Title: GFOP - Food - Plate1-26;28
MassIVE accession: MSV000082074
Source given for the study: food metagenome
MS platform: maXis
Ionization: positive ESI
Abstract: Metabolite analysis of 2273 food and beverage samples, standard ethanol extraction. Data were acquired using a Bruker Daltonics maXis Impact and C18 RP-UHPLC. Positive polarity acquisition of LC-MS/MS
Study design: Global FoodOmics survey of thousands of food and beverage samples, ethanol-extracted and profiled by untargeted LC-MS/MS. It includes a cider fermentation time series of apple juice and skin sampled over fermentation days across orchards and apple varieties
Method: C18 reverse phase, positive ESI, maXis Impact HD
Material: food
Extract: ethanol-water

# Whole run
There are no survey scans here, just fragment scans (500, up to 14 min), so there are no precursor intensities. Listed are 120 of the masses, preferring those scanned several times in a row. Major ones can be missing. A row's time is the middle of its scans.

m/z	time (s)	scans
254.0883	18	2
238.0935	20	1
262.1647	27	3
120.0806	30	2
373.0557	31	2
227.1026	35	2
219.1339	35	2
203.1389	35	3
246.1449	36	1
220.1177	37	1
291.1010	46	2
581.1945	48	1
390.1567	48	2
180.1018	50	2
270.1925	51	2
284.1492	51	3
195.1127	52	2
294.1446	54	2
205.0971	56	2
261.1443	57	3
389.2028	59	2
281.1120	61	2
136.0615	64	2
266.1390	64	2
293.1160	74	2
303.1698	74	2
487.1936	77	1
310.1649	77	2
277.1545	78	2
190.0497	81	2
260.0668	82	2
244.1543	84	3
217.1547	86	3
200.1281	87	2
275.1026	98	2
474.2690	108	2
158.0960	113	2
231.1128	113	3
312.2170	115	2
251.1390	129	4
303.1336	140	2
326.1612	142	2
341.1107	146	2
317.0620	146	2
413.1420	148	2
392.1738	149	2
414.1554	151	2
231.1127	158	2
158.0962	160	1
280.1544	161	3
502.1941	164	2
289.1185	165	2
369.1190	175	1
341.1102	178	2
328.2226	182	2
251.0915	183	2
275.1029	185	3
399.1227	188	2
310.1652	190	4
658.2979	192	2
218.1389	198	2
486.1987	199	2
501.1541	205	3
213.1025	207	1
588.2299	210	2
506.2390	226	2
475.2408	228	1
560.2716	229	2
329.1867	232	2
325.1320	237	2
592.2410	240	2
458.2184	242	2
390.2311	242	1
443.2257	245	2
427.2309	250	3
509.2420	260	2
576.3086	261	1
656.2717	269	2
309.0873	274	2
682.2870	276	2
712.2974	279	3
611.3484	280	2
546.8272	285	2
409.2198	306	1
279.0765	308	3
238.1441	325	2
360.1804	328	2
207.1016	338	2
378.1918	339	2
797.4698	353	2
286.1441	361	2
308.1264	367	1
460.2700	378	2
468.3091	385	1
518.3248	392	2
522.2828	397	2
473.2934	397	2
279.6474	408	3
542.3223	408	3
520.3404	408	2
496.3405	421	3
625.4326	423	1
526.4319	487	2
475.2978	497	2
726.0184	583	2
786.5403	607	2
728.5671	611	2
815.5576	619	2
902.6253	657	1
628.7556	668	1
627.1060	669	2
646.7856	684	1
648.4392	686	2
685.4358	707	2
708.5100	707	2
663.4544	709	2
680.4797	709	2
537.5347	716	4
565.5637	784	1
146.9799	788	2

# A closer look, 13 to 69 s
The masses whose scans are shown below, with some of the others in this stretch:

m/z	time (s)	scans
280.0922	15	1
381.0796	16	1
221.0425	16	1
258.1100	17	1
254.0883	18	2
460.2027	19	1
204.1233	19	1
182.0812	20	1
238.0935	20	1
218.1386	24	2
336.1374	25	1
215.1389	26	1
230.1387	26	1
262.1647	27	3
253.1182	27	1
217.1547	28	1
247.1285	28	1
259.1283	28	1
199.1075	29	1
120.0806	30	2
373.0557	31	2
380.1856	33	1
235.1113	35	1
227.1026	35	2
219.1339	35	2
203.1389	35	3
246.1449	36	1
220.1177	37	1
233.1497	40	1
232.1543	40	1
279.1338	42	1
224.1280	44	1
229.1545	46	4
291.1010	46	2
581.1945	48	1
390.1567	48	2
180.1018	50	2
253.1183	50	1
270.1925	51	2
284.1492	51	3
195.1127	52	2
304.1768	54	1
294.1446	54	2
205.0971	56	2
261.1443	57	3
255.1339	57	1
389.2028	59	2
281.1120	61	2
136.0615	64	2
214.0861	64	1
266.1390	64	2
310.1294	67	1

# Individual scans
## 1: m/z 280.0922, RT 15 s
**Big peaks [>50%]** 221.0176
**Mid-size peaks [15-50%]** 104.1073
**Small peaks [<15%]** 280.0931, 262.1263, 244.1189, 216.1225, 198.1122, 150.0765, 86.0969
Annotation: C8H20NO6P, seen as [M+Na]+; assigned to Glycero-3-phosphocholine, C[N+](C)(C)CCOP(=O)([O-])OCC(O)CO. Estimated probability 0.93.
Chance of each structure for C8H20NO6P [M+Na]+: Glycero-3-phosphocholine, C[N+](C)(C)CCOP(=O)([O-])OCC(O)CO 0.93 | other 0.07
Fragment ions: 86.0969: C5H12N+ | 104.1073: C5H14NO+ choline | 221.0176: C5H11NaO6P+ (piece *CCOP(=O)([O-])OCC(O)CO) | 280.0931: C8H20NNaO6P+ (precursor)

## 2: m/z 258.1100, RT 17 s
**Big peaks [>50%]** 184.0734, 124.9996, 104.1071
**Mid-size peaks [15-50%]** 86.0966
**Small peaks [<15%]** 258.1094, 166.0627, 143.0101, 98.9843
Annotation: Elutes with scan 1, and together they fit one molecule, C8H20NO6P, as [M+Na]+ there and [M+H]+ here. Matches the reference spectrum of Glycero-3-phosphocholine. Formula C8H20NO6P, ion [M+H]+, structure C(O)C(O)COP(=O)([O-])OCC[N+](C)(C)C.
Fragment ions: 86.0966: C5H12N+ | 98.9843: H4O4P+ | 104.1071: C5H14NO+ choline | 124.9996: C2H6O4P+ | 166.0627: C5H13NO3P+ (piece *P(=O)([O-])OCC[N+](C)(C)C) | 184.0734: C5H15NO4P+ phosphocholine head group | 258.1094: C8H21NO6P+ (precursor)

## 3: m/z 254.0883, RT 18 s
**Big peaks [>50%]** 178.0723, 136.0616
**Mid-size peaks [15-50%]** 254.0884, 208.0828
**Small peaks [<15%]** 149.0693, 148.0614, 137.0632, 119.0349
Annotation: Ion formula C9H12N5O4+; adduct and structure open. Estimated probability 1.00.
Fragment ions: 119.0349: C5H3N4+ | 136.0616: C5H6N5+ | 148.0614: C6H6N5+ | 178.0723: C7H8N5O+ (loss of C2H4O3) | 208.0828: C8H10N5O2+ (loss of CH2O2) | 254.0884: C9H12N5O4+ (precursor)

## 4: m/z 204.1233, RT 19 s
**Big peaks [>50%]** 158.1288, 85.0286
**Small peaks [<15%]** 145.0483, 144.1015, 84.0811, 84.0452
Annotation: Ion formula C9H18NO4+; adduct and structure open. Estimated probability 1.00.
Fragment ions: 84.0452: C4H6NO+ | 84.0811: C5H10N+ | 85.0286: C4H5O2+ | 144.1015: C7H14NO2+ (loss of C2H4O2)

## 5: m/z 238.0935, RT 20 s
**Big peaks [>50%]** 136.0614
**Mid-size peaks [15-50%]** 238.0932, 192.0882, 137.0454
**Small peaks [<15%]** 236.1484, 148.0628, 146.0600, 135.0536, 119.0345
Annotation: Ion formula C9H12N5O3+; adduct and structure open. Estimated probability 1.00. Class: Imidazopyrimidines.
Fragment ions: 119.0345: C5H3N4+ | 136.0614: C5H6N5+ | 137.0454: C5H5N4O+ | 192.0882: C8H10N5O+ (loss of CH2O2) | 238.0932: C9H12N5O3+ (precursor)

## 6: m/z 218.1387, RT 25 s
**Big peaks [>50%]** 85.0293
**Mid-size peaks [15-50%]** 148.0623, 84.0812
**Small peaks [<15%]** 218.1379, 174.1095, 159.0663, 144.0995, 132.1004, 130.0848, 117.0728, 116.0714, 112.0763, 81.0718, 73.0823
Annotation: Ion formula C10H20NO4+; adduct and structure open. Estimated probability 0.99.
Fragment ions: 84.0812: C5H10N+ | 85.0293: C4H5O2+ | 112.0763: C6H10NO+ | 116.0714: C5H10NO2+ | 218.1379: C10H20NO4+ (precursor)

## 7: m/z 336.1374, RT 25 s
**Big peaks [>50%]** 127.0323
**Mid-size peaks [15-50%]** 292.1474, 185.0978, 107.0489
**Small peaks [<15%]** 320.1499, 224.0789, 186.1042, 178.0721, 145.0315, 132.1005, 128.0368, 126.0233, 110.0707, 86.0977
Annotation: Tentative composition C16H22N3O3S+. Estimated probability 0.51.
Chance of each structure for C16H21N3O3S [M+H]+: C[N+](C)(C)C(Cc1cnc(SCc2ccc(O)cc2)[nH]1)C(=O)[O-] (in silico) 0.15 | other 0.85
Fragment ions: 107.0489: C7H7O+ | 110.0707: C5H8N3+ | 127.0323: C5H7N2S+ | 145.0315: C6H9O2S+ | 292.1474: C15H22N3OS+ (loss of CO2)

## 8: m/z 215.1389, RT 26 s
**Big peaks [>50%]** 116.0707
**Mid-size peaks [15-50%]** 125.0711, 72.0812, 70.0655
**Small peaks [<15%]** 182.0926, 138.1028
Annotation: C10H19N2O3+; most likely C10H18N2O3 as [M+H]+. No structure assigned. Estimated probability 0.98.
Fragment ions: 70.0655: C4H8N+ | 72.0812: C4H10N+ | 116.0707: C5H10NO2+ (loss of C5H9NO) | 125.0711: C6H9N2O+ (loss of C4H10O2)

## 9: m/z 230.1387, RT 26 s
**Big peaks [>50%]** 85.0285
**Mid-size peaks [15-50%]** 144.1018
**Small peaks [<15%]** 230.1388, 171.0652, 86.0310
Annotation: Level 3: CAR 4:1 | C11H19NO4 | [M+H]+.
Fragment ions: 85.0285: C4H5O2+ | 144.1018: C7H14NO2+ (loss of C4H6O2) | 171.0652: C8H11O4+ (loss of C3H9N) | 230.1388: C11H20NO4+ (precursor)

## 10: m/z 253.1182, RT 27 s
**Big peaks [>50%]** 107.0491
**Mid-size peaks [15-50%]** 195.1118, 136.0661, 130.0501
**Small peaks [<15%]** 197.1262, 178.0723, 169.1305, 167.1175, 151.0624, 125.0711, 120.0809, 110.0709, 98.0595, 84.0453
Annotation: C12H17N2O4+; most likely C12H16N2O4 as [M+H]+. No structure assigned. Estimated probability 0.94.
Chance of each structure for C12H16N2O4 [M+H]+: NC(CCC(=O)NCc1ccc(O)cc1)C(=O)O 0.10 | NC(=O)CCC(NCc1ccc(O)cc1)C(=O)O 0.04 | other 0.86
Fragment ions: 84.0453: C4H6NO+ | 98.0595: C5H8NO+ | 107.0491: C7H7O+ | 120.0809: C8H10N+ | 125.0711: C6H9N2O+ | 130.0501: C5H8NO3+ | 167.1175: C9H15N2O+ (loss of C3H2O3) | 195.1118: C10H15N2O2+ (loss of C2H2O2)

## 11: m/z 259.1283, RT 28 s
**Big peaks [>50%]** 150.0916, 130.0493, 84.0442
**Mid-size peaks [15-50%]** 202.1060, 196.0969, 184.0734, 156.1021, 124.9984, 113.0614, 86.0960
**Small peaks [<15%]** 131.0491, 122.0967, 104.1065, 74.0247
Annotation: Small ions: 156.1021 C8H14NO2+, 150.0916 C9H12NO+, 130.0493 C5H8NO3+, 122.0967 C8H12N+, 104.1065 C5H14NO+, 86.0960 C5H12N+, 84.0442 C4H6NO+.

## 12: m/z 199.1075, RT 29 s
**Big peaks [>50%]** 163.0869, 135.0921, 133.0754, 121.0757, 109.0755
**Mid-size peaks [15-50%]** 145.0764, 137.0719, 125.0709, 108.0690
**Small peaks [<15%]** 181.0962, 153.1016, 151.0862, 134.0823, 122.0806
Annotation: C9H15N2O3+; most likely C9H14N2O3 as [M+H]+. No structure assigned. Estimated probability 0.98.
Chance of each structure for C9H14N2O3 [M+H]+: 2-Methyl-3-(2',3',4'-trihydroxybutyl)pyrazine, Cc1nccnc1CC(O)C(O)CO 0.36 | 4-(6-methylpyrazin-2-yl)butane-1,2,3-triol, Cc1cncc(CC(O)C(O)CO)n1 0.17 | other 0.47
Fragment ions: 108.0690: C6H8N2+• | 109.0755: C6H9N2+ (loss of C3H6O3) | 121.0757: C7H9N2+ (loss of C2H6O3) | 125.0709: C6H9N2O+ (loss of C3H6O2) | 133.0754: C8H9N2+ | 135.0921: C8H11N2+ (loss of CH2O2 + H2O) | 145.0764: C9H9N2+ (loss of 3 H2O) | 151.0862: C8H11N2O+ (loss of CH4O2) | 153.1016: C8H13N2O+ (loss of CH2O2) | 163.0869: C9H11N2O+ (loss of 2 H2O) | 181.0962: C9H13N2O2+ (loss of H2O)

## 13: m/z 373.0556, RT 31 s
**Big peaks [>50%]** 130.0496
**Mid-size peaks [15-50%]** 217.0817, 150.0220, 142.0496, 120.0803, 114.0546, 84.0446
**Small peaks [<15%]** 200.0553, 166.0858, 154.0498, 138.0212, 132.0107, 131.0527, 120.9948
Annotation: Small ions: 154.0498 C7H8NO3+, 142.0496 C6H8NO3+, 130.0496 C5H8NO3+, 120.0803 C8H10N+, 114.0546 C5H8NO2+, 84.0446 C4H6NO+.

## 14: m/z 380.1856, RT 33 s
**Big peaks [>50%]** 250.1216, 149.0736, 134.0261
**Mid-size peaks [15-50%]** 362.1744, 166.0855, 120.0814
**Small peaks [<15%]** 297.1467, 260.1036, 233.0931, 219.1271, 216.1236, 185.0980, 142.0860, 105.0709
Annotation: Mass differences fit H2O to 362.1744. Small ions: 142.0860 C7H12NO2+, 120.0814 C8H10N+.

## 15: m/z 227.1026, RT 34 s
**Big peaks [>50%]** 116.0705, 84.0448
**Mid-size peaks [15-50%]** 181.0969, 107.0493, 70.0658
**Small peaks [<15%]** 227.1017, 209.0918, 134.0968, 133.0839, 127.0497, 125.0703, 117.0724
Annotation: PyroGlu-Pro, C10H14N2O4, [M+H]+, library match (level 2). SMILES O=C1CCC(C(=O)N2CCCC2C(=O)O)N1.
Fragment ions: 70.0658: C4H8N+ pyrrolinium (proline/pyrrolidine immonium) | 84.0448: C4H6NO+ (piece *C1CCC(=O)N1) | 116.0705: C5H10NO2+ | 181.0969: C9H13N2O2+ (loss of CH2O2) | 209.0918: C10H13N2O3+ (loss of H2O) | 227.1017: C10H15N2O4+ (precursor)

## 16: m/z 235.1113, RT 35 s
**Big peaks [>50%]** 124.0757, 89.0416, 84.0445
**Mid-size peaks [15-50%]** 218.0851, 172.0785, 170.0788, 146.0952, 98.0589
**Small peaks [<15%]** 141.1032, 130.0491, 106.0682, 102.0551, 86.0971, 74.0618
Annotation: C9H19N2O3S+; most likely C9H18N2O3S as [M+H]+. No structure assigned. Estimated probability 0.96.
Chance of each structure for C9H18N2O3S [M+H]+: CSCCCNC(=O)CCC(N)C(=O)O (in silico) 0.20 | CSCCCNC(CCC(N)=O)C(=O)O 0.03 | other 0.77
Fragment ions: 84.0445: C4H6NO+ | 86.0971: C5H12N+ | 89.0416: C4H9S+ | 102.0551: C4H8NO2+ | 106.0682: C4H12NS+ | 124.0757: C7H10NO+ | 130.0491: C5H8NO3+ | 172.0785: C8H14NOS+ (loss of CH5NO2) | 218.0851: C9H16NO3S+ (loss of NH3)

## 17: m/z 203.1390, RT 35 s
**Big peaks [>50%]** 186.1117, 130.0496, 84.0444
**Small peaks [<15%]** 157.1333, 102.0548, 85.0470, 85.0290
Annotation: C9H19N2O3+; most likely C9H18N2O3 as [M+H]+. No structure assigned. Estimated probability 0.97. Class: Carboxylic acids and derivatives.
Fragment ions: 84.0444: C4H6NO+ | 85.0290: C4H5O2+ | 102.0548: C4H8NO2+ | 130.0496: C5H8NO3+ (loss of C4H11N) | 157.1333: C8H17N2O+ (loss of CH2O2) | 186.1117: C9H16NO3+ (loss of NH3)

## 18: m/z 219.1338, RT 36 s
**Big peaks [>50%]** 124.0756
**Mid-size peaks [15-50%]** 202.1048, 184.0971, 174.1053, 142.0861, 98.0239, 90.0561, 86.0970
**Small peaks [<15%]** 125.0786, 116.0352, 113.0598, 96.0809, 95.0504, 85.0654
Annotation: Ion formula C9H19N2O4+; adduct and structure open. Estimated probability 1.00.
Chance of each structure for C9H18N2O4 [M+H]+: CC(C)(CN)C(O)C(=O)NCCC(=O)O 0.09 | Pantothenamide, CC(C)(CO)C(O)C(=O)NCCC(N)=O 0.04 | other 0.87
Fragment ions: 85.0654: C5H9O+ | 86.0970: C5H12N+ | 96.0809: C6H10N+ | 98.0239: C4H4NO2+ | 113.0598: C6H9O2+ | 116.0352: C4H6NO3+ | 124.0756: C7H10NO+ | 142.0861: C7H12NO2+ (loss of C2H7NO2) | 184.0971: C9H14NO3+ (loss of H2O + NH3)

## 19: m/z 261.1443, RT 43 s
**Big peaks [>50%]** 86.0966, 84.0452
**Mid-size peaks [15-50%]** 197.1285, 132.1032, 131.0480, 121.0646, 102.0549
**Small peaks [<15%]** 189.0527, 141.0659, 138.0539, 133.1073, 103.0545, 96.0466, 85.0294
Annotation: C11H21N2O5+; most likely C11H20N2O5 as [M+H]+. No structure assigned. This scan alone may not settle the call. Estimated probability 0.76.
Chance of each structure for C11H20N2O5 [M+H]+: Glu-Leu, CC(C)CC(NC(=O)C(N)CCC(=O)O)C(=O)O 0.07 | gamma-Glu-Ile, CCC(C)C(NC(=O)CCC(N)C(=O)O)C(=O)O 0.03 | other 0.90
Fragment ions: 84.0452: C4H6NO+ | 86.0966: C5H12N+ | 102.0549: C4H8NO2+ | 103.0545: C8H7+ | 121.0646: C8H9O+ | 141.0659: C6H9N2O2+ | 197.1285: C10H17N2O2+ (loss of CH2O2 + H2O)

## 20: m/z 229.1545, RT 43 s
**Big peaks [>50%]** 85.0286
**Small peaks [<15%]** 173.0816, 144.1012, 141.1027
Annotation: C11H21N2O3+; most likely C11H20N2O3 as [M+H]+. No structure assigned. This scan alone may not settle the call. Estimated probability 0.74.
Fragment ions: 85.0286: C4H5O2+ | 141.1027: C7H13N2O+ (loss of C4H8O2) | 144.1012: C7H14NO2+ (loss of C4H7NO)

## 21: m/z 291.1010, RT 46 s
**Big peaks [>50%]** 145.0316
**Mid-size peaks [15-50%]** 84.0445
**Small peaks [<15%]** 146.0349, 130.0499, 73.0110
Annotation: [M+H]+, C11H18N2O5S, N(C(=O)CCC(N)C(=O)O)C(CSCC=C)C(=O)O, Glutamyl-S-allylcysteine [level 2] Isomers are not excluded.
Fragment ions: 73.0110: C3H5S+ | 84.0445: C4H6NO+ | 130.0499: C5H8NO3+ (piece *C(=O)CCC(N)C(=O)O) | 145.0316: C6H9O2S+ (piece *C(CSCC=C)C(=O)O)

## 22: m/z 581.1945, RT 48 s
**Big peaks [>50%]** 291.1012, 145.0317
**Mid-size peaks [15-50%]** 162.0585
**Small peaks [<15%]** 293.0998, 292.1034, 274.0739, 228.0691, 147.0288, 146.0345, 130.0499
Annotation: Comes out with scan 21, and the two masses fit one molecule, C11H18N2O5S, as [M+H]+ there and [2M+H]+ here. The ion is then C22H37N4O10S2+.
Fragment ions: 130.0499: C5H8NO3+ | 145.0317: C6H9O2S+ | 162.0585: C6H12NO2S+ | 228.0691: C10H14NO3S+ | 274.0739: C11H16NO5S+

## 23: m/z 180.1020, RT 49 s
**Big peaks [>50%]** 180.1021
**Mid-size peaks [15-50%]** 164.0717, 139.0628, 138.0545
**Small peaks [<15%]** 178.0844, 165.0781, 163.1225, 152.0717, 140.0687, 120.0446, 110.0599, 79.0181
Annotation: C10H14NO2+; most likely C10H13NO2 as [M+H]+. No structure assigned. Estimated probability 0.90.
Fragment ions: 79.0181: C5H3O+ | 110.0599: C6H8NO+ (loss of C4H6O) | 120.0446: C7H6NO+ (loss of C3H8O) | 138.0545: C7H8NO2+ (loss of C3H6) | 139.0628: C7H9NO2+• | 165.0781: C9H11NO2+• | 180.1021: C10H14NO2+ (precursor)

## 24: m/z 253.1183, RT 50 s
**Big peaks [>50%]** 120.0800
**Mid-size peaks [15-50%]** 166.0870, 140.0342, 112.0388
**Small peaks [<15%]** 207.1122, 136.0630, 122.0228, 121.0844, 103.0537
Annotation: C12H17N2O4+; most likely C12H16N2O4 as [M+H]+. No structure assigned. Estimated probability 0.99.
Chance of each structure for C12H16N2O4 [M+H]+: H-Phe-Ser-OH, NC(Cc1ccccc1)C(=O)NC(CO)C(=O)O 0.06 | Ser-phe, NC(CO)C(=O)NC(Cc1ccccc1)C(=O)O 0.05 | other 0.89
Fragment ions: 103.0537: C8H7+ | 112.0388: C5H6NO2+ | 120.0800: C8H10N+ | 122.0228: C6H4NO2+ | 140.0342: C6H6NO3+ | 166.0870: C9H12NO2+ (loss of C3H5NO2) | 207.1122: C11H15N2O2+ (loss of CH2O2)

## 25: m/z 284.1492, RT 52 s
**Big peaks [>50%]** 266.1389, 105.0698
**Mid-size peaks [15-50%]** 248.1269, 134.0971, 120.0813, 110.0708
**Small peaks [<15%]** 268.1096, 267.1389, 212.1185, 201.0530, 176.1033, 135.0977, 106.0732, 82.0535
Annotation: C14H22NO5+; most likely C14H21NO5 as [M+H]+. No structure assigned. Estimated probability 0.96.
Fragment ions: 105.0698: C8H9+ | 120.0813: C8H10N+ | 134.0971: C9H12N+ | 266.1389: C14H20NO4+ (loss of H2O)

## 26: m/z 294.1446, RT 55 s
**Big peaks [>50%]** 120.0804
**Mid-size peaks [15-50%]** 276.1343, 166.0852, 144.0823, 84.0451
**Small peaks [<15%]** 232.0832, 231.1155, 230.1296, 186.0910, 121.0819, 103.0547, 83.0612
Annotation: [M+H]+ of C14H19N3O4; probably Gln-Phe, NC(=O)CCC(N)C(=O)NC(Cc1ccccc1)C(=O)O or a near isomer. Estimated probability 0.75.
Fragment ions: 83.0612: C4H7N2+ | 84.0451: C4H6NO+ | 103.0547: C8H7+ | 120.0804: C8H10N+ | 186.0910: C12H12NO+ | 230.1296: C13H16N3O+ (loss of CH2O2 + H2O) | 276.1343: C14H18N3O3+ (loss of H2O)

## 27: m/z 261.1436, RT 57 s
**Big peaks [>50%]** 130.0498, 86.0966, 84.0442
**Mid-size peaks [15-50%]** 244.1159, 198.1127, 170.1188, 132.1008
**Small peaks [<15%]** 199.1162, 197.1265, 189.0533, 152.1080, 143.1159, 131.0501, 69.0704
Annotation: C11H21N2O5+; most likely C11H20N2O5 as [M+H]+. No structure assigned. This scan alone may not settle the call. Estimated probability 0.82.
Chance of each structure for C11H20N2O5 [M+H]+: gamma-Glutamylleucine, CC(C)CC(NC(=O)CCC(N)C(=O)O)C(=O)O 0.08 | gamma-Glu-Ile, CCC(C)C(NC(=O)CCC(N)C(=O)O)C(=O)O 0.05 | other 0.87
Fragment ions: 69.0704: C5H9+ | 84.0442: C4H6NO+ | 86.0966: C5H12N+ | 130.0498: C5H8NO3+ | 132.1008: C6H14NO2+ | 198.1127: C10H16NO3+ (loss of CH5NO2)

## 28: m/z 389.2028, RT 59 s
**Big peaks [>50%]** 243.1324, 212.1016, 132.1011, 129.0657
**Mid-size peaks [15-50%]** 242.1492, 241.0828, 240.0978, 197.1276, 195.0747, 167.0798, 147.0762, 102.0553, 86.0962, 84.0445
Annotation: Tentatively Glu-Gln-Leu, CC(C)CC(NC(=O)C(CCC(N)=O)NC(=O)C(N)CCC(=O)O)C(=O)O or a related isomer (C16H28N4O7, [M+H]+). Estimated probability 0.51.
Chance of each structure for C16H28N4O7 [M+H]+: Glu-Gln-Leu, CC(C)CC(NC(=O)C(CCC(N)=O)NC(=O)C(N)CCC(=O)O)C(=O)O 0.24 | Glu-Gln-Ile, CCC(C)C(NC(=O)C(CCC(N)=O)NC(=O)C(N)CCC(=O)O)C(=O)O 0.06 | Gln-Glu-Leu, CC(C)CC(NC(=O)C(CCC(=O)O)NC(=O)C(N)CCC(N)=O)C(=O)O 0.03 | other 0.67
Fragment ions: 84.0445: C4H6NO+ | 86.0962: C5H12N+ | 102.0553: C4H8NO2+ | 129.0657: C5H9N2O2+ | 132.1011: C6H14NO2+ | 147.0762: C5H11N2O3+ | 197.1276: C10H17N2O2+ | 240.0978: C10H14N3O4+ | 241.0828: C10H13N2O5+ | 242.1492: C11H20N3O3+

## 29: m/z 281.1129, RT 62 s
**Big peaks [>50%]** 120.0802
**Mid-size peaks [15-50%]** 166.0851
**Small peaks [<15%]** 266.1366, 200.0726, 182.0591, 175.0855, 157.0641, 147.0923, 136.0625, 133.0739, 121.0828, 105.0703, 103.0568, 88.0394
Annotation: Tentatively beta-aspartyl-phenylalanine, NC(CC(=O)NC(Cc1ccccc1)C(=O)O)C(=O)O (C13H16N2O5, [M+H]+). Estimated probability 0.50.
Chance of each structure for C13H16N2O5 [M+H]+: beta-aspartyl-phenylalanine, NC(CC(=O)NC(Cc1ccccc1)C(=O)O)C(=O)O 0.50 | Asp-Phe, NC(CC(=O)O)C(=O)NC(Cc1ccccc1)C(=O)O 0.06 | other 0.44
Fragment ions: 88.0394: C3H6NO2+ | 105.0703: C8H9+ | 120.0802: C8H10N+ | 147.0923: C9H11N2+ | 157.0641: C11H9O+ | 182.0591: C12H8NO+

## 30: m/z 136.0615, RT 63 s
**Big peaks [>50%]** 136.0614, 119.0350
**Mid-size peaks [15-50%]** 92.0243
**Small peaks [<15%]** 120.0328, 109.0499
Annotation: Ion formula C5H6N5+; adduct and structure open. Estimated probability 1.00.
Fragment ions: 92.0243: C4H2N3+ (loss of CH4N2) | 109.0499: C4H5N4+ (loss of HCN) | 119.0350: C5H3N4+ (loss of NH3) | 136.0614: C5H6N5+ (precursor)

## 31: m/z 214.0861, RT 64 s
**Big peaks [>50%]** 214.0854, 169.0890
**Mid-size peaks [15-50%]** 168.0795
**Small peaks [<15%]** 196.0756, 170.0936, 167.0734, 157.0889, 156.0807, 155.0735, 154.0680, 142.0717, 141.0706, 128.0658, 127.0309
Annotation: C13H12NO2+; most likely C13H11NO2 as [M+H]+. No structure assigned. Estimated probability 0.99.
Fragment ions: 141.0706: C11H9+ (loss of C2H3NO2) | 155.0735: C11H9N+• | 156.0807: C11H10N+ (loss of C2H2O2) | 167.0734: C12H9N+• | 169.0890: C12H11N+• | 196.0756: C13H10NO+ (loss of H2O) | 214.0854: C13H12NO2+ (precursor)

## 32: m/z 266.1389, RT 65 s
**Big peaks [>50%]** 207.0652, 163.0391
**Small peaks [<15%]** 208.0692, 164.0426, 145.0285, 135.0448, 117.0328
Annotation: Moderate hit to Caffeoylcholine, C[N+](C)(C)CCOC(=O)C=Cc1ccc(O)c(O)c1; C14H20NO4 as [M]+. The formula is firmer than the structure.
Fragment ions: 117.0328: C8H5O+ | 135.0448: C8H7O2+ | 145.0285: C9H5O2+ | 163.0391: C9H7O3+ | 207.0652: C11H11O4+ (loss of C3H9N)

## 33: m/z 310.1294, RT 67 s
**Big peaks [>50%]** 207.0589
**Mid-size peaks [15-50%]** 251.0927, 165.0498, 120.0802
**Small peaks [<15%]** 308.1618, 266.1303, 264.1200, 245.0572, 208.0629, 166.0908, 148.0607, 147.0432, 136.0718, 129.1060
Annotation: Tentative composition C15H20NO6+. This scan alone may not settle the call. Some main peaks are unassigned, so the spectrum may be mixed.

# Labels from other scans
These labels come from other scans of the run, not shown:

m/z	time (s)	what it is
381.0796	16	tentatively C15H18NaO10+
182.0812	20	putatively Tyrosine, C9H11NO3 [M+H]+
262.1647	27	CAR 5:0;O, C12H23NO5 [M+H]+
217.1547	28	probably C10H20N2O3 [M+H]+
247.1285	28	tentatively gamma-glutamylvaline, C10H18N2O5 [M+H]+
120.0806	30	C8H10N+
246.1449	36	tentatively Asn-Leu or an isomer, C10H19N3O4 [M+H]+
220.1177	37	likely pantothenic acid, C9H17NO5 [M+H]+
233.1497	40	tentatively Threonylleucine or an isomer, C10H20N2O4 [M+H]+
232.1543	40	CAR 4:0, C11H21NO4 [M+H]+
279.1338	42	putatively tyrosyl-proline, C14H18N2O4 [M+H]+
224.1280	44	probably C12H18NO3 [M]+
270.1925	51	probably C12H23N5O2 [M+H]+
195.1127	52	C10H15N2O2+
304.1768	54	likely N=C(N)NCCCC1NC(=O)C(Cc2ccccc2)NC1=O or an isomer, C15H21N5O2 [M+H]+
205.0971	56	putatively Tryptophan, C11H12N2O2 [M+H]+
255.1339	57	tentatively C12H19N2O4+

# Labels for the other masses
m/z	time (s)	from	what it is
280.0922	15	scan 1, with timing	probably [M+Na]+ of the molecule that gives 258.1100 (putatively Glycero-3-phosphocholine)
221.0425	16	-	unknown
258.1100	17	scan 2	putatively Glycero-3-phosphocholine, C8H20NO6P [M+H]+
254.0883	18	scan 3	C9H12N5O4+
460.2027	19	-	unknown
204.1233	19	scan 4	C9H18NO4+
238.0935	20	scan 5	C9H12N5O3+
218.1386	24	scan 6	C10H20NO4+
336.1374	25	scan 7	tentatively C16H22N3O3S+
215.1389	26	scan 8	probably C10H18N2O3 [M+H]+
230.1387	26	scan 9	CAR 4:1, C11H19NO4 [M+H]+
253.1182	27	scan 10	probably C12H16N2O4 [M+H]+
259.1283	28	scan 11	unknown
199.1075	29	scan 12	probably C9H14N2O3 [M+H]+
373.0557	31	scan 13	unknown
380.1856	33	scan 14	unknown
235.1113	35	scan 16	probably C9H18N2O3S [M+H]+
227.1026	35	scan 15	putatively PyroGlu-Pro, C10H14N2O4 [M+H]+
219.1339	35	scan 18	C9H19N2O4+
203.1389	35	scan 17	probably C9H18N2O3 [M+H]+
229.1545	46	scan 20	probably C11H20N2O3 [M+H]+
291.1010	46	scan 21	putatively Glutamyl-S-allylcysteine, C11H18N2O5S [M+H]+
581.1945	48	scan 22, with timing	probably [2M+H]+ of the molecule that gives 291.1010 (putatively Glutamyl-S-allylcysteine)
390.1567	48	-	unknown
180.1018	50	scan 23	probably C10H13NO2 [M+H]+
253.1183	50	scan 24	probably C12H16N2O4 [M+H]+
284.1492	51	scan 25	probably C14H21NO5 [M+H]+
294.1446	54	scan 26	likely Gln-Phe or an isomer, C14H19N3O4 [M+H]+
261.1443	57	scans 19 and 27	probably C11H20N2O5 [M+H]+
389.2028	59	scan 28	tentatively Glu-Gln-Leu or an isomer, C16H28N4O7 [M+H]+
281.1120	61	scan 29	tentatively beta-aspartyl-phenylalanine, C13H16N2O5 [M+H]+
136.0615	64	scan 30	C5H6N5+
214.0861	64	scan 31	probably C13H11NO2 [M+H]+
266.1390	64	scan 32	tentatively Caffeoylcholine or an isomer, C14H20NO4 [M]+
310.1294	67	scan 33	tentatively C15H20NO6+ (the spectrum may be mixed)

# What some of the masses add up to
- At 17 s, 2 masses probably come from one molecule, putatively Glycero-3-phosphocholine (C8H20NO6P): 258.1100 [M+H]+ and 280.0922 [M+Na]+.
- At 46 s, 2 masses probably come from one molecule, putatively Glutamyl-S-allylcysteine (C11H18N2O5S): 291.1010 [M+H]+ and 581.1945 [2M+H]+.